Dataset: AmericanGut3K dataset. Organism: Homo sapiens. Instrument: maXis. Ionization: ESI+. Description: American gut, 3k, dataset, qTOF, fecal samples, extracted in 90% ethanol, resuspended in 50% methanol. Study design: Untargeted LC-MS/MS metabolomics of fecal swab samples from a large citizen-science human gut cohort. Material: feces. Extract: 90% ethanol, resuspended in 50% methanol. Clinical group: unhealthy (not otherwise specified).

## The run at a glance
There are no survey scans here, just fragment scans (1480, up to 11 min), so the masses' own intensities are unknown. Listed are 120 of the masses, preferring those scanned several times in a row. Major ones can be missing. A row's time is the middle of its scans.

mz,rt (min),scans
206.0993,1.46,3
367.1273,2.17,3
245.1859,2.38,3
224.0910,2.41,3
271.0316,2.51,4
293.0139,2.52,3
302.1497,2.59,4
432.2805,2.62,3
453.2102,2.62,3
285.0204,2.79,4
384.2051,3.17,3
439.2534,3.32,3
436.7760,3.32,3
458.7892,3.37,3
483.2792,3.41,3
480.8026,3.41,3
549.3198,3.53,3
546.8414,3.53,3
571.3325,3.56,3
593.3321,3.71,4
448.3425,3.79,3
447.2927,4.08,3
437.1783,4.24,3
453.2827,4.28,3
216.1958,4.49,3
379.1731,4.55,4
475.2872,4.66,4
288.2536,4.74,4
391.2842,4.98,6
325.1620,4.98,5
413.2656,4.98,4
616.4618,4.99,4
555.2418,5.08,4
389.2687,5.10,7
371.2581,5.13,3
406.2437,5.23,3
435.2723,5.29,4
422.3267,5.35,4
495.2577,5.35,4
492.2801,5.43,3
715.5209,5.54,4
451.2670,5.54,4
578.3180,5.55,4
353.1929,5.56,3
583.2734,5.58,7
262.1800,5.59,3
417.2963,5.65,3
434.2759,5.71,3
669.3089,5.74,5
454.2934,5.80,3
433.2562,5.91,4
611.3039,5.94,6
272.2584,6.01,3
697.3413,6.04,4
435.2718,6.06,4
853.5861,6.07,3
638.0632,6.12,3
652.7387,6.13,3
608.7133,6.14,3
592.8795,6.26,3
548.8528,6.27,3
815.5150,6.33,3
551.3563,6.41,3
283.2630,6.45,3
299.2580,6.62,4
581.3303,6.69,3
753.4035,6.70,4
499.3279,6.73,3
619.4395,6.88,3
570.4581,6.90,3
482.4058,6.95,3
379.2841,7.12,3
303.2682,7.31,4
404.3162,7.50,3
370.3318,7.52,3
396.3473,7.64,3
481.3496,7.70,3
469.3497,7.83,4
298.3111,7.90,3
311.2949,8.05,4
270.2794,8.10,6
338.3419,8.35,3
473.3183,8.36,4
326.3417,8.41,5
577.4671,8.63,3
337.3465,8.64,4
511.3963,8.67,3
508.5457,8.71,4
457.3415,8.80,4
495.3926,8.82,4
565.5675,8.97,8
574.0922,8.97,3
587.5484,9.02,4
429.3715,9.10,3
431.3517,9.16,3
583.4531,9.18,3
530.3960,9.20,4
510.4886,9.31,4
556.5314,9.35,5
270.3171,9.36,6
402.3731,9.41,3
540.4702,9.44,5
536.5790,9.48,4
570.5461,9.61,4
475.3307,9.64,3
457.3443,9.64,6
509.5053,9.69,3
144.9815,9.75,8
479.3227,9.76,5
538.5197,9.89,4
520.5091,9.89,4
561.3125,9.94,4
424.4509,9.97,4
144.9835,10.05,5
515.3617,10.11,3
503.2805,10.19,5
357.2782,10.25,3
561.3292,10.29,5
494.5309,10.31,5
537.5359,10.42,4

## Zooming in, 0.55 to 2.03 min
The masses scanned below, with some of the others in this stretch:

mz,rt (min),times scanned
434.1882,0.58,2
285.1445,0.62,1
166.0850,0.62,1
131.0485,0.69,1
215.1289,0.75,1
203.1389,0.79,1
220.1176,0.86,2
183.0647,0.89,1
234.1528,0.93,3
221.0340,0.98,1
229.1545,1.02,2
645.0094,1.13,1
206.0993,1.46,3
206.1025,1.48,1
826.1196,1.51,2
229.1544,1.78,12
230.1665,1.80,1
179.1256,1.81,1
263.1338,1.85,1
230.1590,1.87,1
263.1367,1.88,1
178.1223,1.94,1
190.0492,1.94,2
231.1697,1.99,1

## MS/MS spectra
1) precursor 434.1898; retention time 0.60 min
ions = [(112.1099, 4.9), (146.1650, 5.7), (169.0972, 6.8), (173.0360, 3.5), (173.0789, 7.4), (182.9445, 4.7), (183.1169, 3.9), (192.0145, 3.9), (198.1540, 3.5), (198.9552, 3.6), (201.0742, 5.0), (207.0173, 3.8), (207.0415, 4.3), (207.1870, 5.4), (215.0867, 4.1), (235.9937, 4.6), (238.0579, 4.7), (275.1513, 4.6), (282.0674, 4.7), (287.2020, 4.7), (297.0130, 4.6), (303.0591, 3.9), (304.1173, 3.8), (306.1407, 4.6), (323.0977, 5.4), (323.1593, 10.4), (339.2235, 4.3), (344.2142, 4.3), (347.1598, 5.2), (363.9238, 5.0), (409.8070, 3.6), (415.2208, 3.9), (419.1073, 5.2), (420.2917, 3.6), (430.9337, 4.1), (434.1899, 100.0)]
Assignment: Ion formula probably C25H28N3O2S+. This scan alone may not settle the call.

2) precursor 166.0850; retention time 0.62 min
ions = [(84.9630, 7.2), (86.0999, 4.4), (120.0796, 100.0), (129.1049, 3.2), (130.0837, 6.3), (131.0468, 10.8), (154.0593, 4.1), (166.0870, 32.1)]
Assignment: [M+H]+ of C9H11NO2, probably Phenylalanine, NC(Cc1ccccc1)C(=O)O. This scan alone may not settle the call. Estimated probability 0.76.
Possible structures for C9H11NO2 [M+H]+ (probability):
  Phenylalanine, NC(Cc1ccccc1)C(=O)O (76%)
  not listed (24%)
Assigned peaks:
  166.0870 C9H12NO2+ (precursor)
  120.0796 C8H10N+ phenylalanine immonium

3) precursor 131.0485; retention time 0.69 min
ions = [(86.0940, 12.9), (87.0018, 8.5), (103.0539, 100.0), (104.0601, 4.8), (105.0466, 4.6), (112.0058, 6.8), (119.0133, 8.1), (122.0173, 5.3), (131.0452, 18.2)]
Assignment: Ion formula C9H7O+; adduct and structure open. This scan alone may not settle the call. Estimated probability 0.96.
Assigned peaks:
  103.0539 C8H7+ loss of CO

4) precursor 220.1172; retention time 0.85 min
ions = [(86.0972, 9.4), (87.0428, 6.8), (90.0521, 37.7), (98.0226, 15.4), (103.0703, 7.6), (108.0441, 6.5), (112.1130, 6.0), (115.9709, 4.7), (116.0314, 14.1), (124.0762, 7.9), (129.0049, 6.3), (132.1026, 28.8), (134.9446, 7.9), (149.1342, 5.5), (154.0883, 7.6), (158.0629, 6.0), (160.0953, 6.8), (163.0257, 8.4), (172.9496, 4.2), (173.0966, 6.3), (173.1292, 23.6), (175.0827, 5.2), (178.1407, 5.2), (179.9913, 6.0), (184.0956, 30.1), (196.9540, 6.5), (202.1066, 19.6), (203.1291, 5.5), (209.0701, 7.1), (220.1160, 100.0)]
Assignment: Ion C9H18NO5+, likely [M+H]+ of C9H17NO5; structure open.

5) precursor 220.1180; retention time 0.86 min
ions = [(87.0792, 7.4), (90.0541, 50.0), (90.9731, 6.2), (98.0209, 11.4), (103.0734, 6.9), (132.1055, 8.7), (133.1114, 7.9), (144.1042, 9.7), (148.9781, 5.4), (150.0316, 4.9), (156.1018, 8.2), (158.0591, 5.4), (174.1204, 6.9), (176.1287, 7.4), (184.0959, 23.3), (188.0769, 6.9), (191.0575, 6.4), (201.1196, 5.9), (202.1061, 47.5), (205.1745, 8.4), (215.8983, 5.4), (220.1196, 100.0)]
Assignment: Formula candidates: C9H18NO5+, score 0.88. The first would be C9H17NO5 as [M+H]+. If C9H18NO5+: fragment formulas: 202.1061 C9H16NO4+, 184.0959 C9H14NO3+, 176.1287 C8H18NO3+, 156.1018 C8H14NO2+, 90.0541 C3H8NO2+. Losses from the precursor: H2O to 202.1061, 2 H2O to 184.0959, CO2 to 176.1287, CH2O2 + H2O to 156.1018.

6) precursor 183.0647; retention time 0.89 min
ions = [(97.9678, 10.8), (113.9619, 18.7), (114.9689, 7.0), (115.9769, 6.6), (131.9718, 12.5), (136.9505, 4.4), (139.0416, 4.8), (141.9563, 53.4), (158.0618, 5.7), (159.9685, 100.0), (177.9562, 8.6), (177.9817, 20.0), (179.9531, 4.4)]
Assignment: Likely inorganic or metal-containing ion. Estimated probability 0.80.

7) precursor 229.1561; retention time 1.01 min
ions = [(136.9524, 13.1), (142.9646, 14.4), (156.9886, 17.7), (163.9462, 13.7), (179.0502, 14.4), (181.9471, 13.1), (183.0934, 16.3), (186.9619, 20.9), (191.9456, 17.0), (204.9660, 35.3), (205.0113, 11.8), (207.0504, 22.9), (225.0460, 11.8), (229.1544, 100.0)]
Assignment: Ion formula probably C11H21N2O3+. This scan alone may not settle the call. Much of the strong signal is not assigned to this ion.

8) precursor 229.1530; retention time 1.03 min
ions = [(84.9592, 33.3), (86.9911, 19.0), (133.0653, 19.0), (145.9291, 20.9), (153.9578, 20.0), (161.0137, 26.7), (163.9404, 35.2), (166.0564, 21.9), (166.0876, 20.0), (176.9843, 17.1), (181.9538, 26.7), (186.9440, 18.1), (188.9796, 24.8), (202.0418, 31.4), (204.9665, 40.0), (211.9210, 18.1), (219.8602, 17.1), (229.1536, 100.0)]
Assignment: Ion formula probably C11H21N2O3+. This scan alone may not settle the call. Much of the strong signal is not assigned to this ion.

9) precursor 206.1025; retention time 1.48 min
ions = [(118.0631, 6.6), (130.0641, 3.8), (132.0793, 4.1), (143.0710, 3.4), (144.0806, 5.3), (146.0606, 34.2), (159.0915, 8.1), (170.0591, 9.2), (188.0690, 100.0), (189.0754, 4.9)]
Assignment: No annotation.

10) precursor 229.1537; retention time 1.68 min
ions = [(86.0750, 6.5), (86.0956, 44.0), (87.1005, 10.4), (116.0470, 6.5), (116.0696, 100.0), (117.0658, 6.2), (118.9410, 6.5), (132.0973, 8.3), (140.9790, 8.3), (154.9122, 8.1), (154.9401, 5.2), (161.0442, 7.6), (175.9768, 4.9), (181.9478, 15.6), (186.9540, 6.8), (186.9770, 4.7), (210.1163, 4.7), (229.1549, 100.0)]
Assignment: Ion C11H21N2O3+, likely [M+H]+ of C11H20N2O3; structure open. Estimated probability 0.92. Likely class: Carboxylic acids and derivatives. This scan alone may not settle the call.
Assigned peaks:
  229.1549 C11H21N2O3+ (precursor)
  117.0658 C4H9N2O2+
  116.0696 C5H10NO2+
  86.0956 C5H12N+

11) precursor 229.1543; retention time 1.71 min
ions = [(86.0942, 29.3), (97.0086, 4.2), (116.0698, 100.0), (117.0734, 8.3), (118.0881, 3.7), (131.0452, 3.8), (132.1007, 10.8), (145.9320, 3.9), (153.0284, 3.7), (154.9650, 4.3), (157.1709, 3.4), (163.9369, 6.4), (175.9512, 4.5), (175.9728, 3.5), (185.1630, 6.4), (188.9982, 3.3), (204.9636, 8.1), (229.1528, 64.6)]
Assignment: Ion C11H21N2O3+, likely [M+H]+ of C11H20N2O3; structure open. Estimated probability 0.90. Likely class: Carboxylic acids and derivatives. This scan alone may not settle the call.
Possible structures for C11H20N2O3 [M+H]+ (probability):
  H-Ile-Pro-OH, CCC(C)C(N)C(=O)N1CCCC1C(=O)O (13%)
  Leucylproline, CC(C)CC(N)C(=O)N1CCCC1C(=O)O (11%)
  not listed (76%)
Assigned peaks:
  229.1528 C11H21N2O3+ (precursor)
  132.1007 C6H14NO2+ loss of C5H7NO
  116.0698 C5H10NO2+

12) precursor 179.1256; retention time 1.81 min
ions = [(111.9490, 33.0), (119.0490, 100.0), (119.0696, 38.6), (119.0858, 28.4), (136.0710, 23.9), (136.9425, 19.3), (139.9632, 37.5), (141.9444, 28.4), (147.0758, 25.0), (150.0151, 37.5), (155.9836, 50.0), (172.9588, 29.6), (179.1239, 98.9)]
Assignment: Low-mass fragments fit 119.0696 C5H11O3+.

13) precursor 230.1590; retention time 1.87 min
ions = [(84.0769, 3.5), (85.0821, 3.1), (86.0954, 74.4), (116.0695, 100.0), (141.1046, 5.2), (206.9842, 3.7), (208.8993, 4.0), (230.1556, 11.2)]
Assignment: No annotation.

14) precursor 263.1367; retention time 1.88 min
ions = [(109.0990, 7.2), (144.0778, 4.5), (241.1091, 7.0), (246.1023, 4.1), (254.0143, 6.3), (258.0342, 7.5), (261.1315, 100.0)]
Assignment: Ion formula probably C12H20N2NaO3+. Another ion of the same compound would help confirm this.

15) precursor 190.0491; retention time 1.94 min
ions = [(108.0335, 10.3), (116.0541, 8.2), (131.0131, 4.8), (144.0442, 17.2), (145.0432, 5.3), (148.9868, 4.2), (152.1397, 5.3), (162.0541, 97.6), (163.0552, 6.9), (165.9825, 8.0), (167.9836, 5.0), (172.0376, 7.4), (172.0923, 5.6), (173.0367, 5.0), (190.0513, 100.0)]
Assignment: Formula candidates: C10H8NO3+, score 0.93. The first would be C10H7NO3 as [M+H]+. If C10H8NO3+: fragment formulas: 162.0541 C9H8NO2+, 144.0442 C9H6NO+. Losses from the precursor: CO to 162.0541, CH2O2 to 144.0442.

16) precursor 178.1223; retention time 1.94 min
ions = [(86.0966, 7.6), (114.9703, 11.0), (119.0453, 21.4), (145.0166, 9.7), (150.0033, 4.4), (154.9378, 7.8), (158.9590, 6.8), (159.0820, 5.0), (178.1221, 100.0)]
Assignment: Ion C11H16NO+, likely [M+H]+ of C11H15NO; structure open.

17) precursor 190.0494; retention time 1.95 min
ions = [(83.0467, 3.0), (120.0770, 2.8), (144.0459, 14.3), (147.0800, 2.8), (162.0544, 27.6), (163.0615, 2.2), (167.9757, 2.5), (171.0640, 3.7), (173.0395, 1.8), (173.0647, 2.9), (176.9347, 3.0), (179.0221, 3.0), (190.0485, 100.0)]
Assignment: Ion formula C10H8NO3+; adduct and structure open. This scan alone may not settle the call.

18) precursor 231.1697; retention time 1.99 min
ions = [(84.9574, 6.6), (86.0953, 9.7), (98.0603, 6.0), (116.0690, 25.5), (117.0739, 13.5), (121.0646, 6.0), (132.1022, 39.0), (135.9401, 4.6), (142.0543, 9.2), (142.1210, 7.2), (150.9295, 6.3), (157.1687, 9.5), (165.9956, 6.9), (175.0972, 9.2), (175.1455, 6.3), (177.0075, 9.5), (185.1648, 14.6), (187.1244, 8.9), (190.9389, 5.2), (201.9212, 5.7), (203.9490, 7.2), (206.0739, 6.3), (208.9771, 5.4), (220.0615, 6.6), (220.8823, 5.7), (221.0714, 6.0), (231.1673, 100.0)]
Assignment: Losses from the precursor: CH2O2 to 185.1648, C2H2O3 to 157.1687. Low-mass fragments fit 157.1687 C9H21N2+, 132.1022 C6H14NO2+, 98.0603 C5H8NO+, 86.0953 C5H12N+. Often a marker: 86.0953 (leucine or isoleucine immonium); isomers are possible.

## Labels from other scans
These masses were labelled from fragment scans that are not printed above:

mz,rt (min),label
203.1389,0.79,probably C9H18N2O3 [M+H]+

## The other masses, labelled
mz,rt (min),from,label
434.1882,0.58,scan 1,tentatively C25H28N3O2S+
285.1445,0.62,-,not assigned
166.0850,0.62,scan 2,"likely Phenylalanine, C9H11NO2 [M+H]+"
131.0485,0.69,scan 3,probably C9H7O+
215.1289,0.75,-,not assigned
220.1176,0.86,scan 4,probably C9H17NO5 [M+H]+
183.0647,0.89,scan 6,probably an inorganic or metal-containing ion
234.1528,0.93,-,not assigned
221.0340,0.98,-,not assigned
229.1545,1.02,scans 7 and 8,tentatively C11H21N2O3+ (the spectrum may be mixed)
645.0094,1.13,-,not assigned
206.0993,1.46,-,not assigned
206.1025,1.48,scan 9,not assigned
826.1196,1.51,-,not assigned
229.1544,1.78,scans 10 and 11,probably C11H20N2O3 [M+H]+
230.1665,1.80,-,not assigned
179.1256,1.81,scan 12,not assigned
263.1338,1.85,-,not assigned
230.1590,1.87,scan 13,not assigned
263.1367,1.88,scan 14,tentatively C12H20N2NaO3+
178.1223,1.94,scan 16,probably C11H15NO [M+H]+
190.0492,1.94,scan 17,probably C10H8NO3+
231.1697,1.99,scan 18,not assigned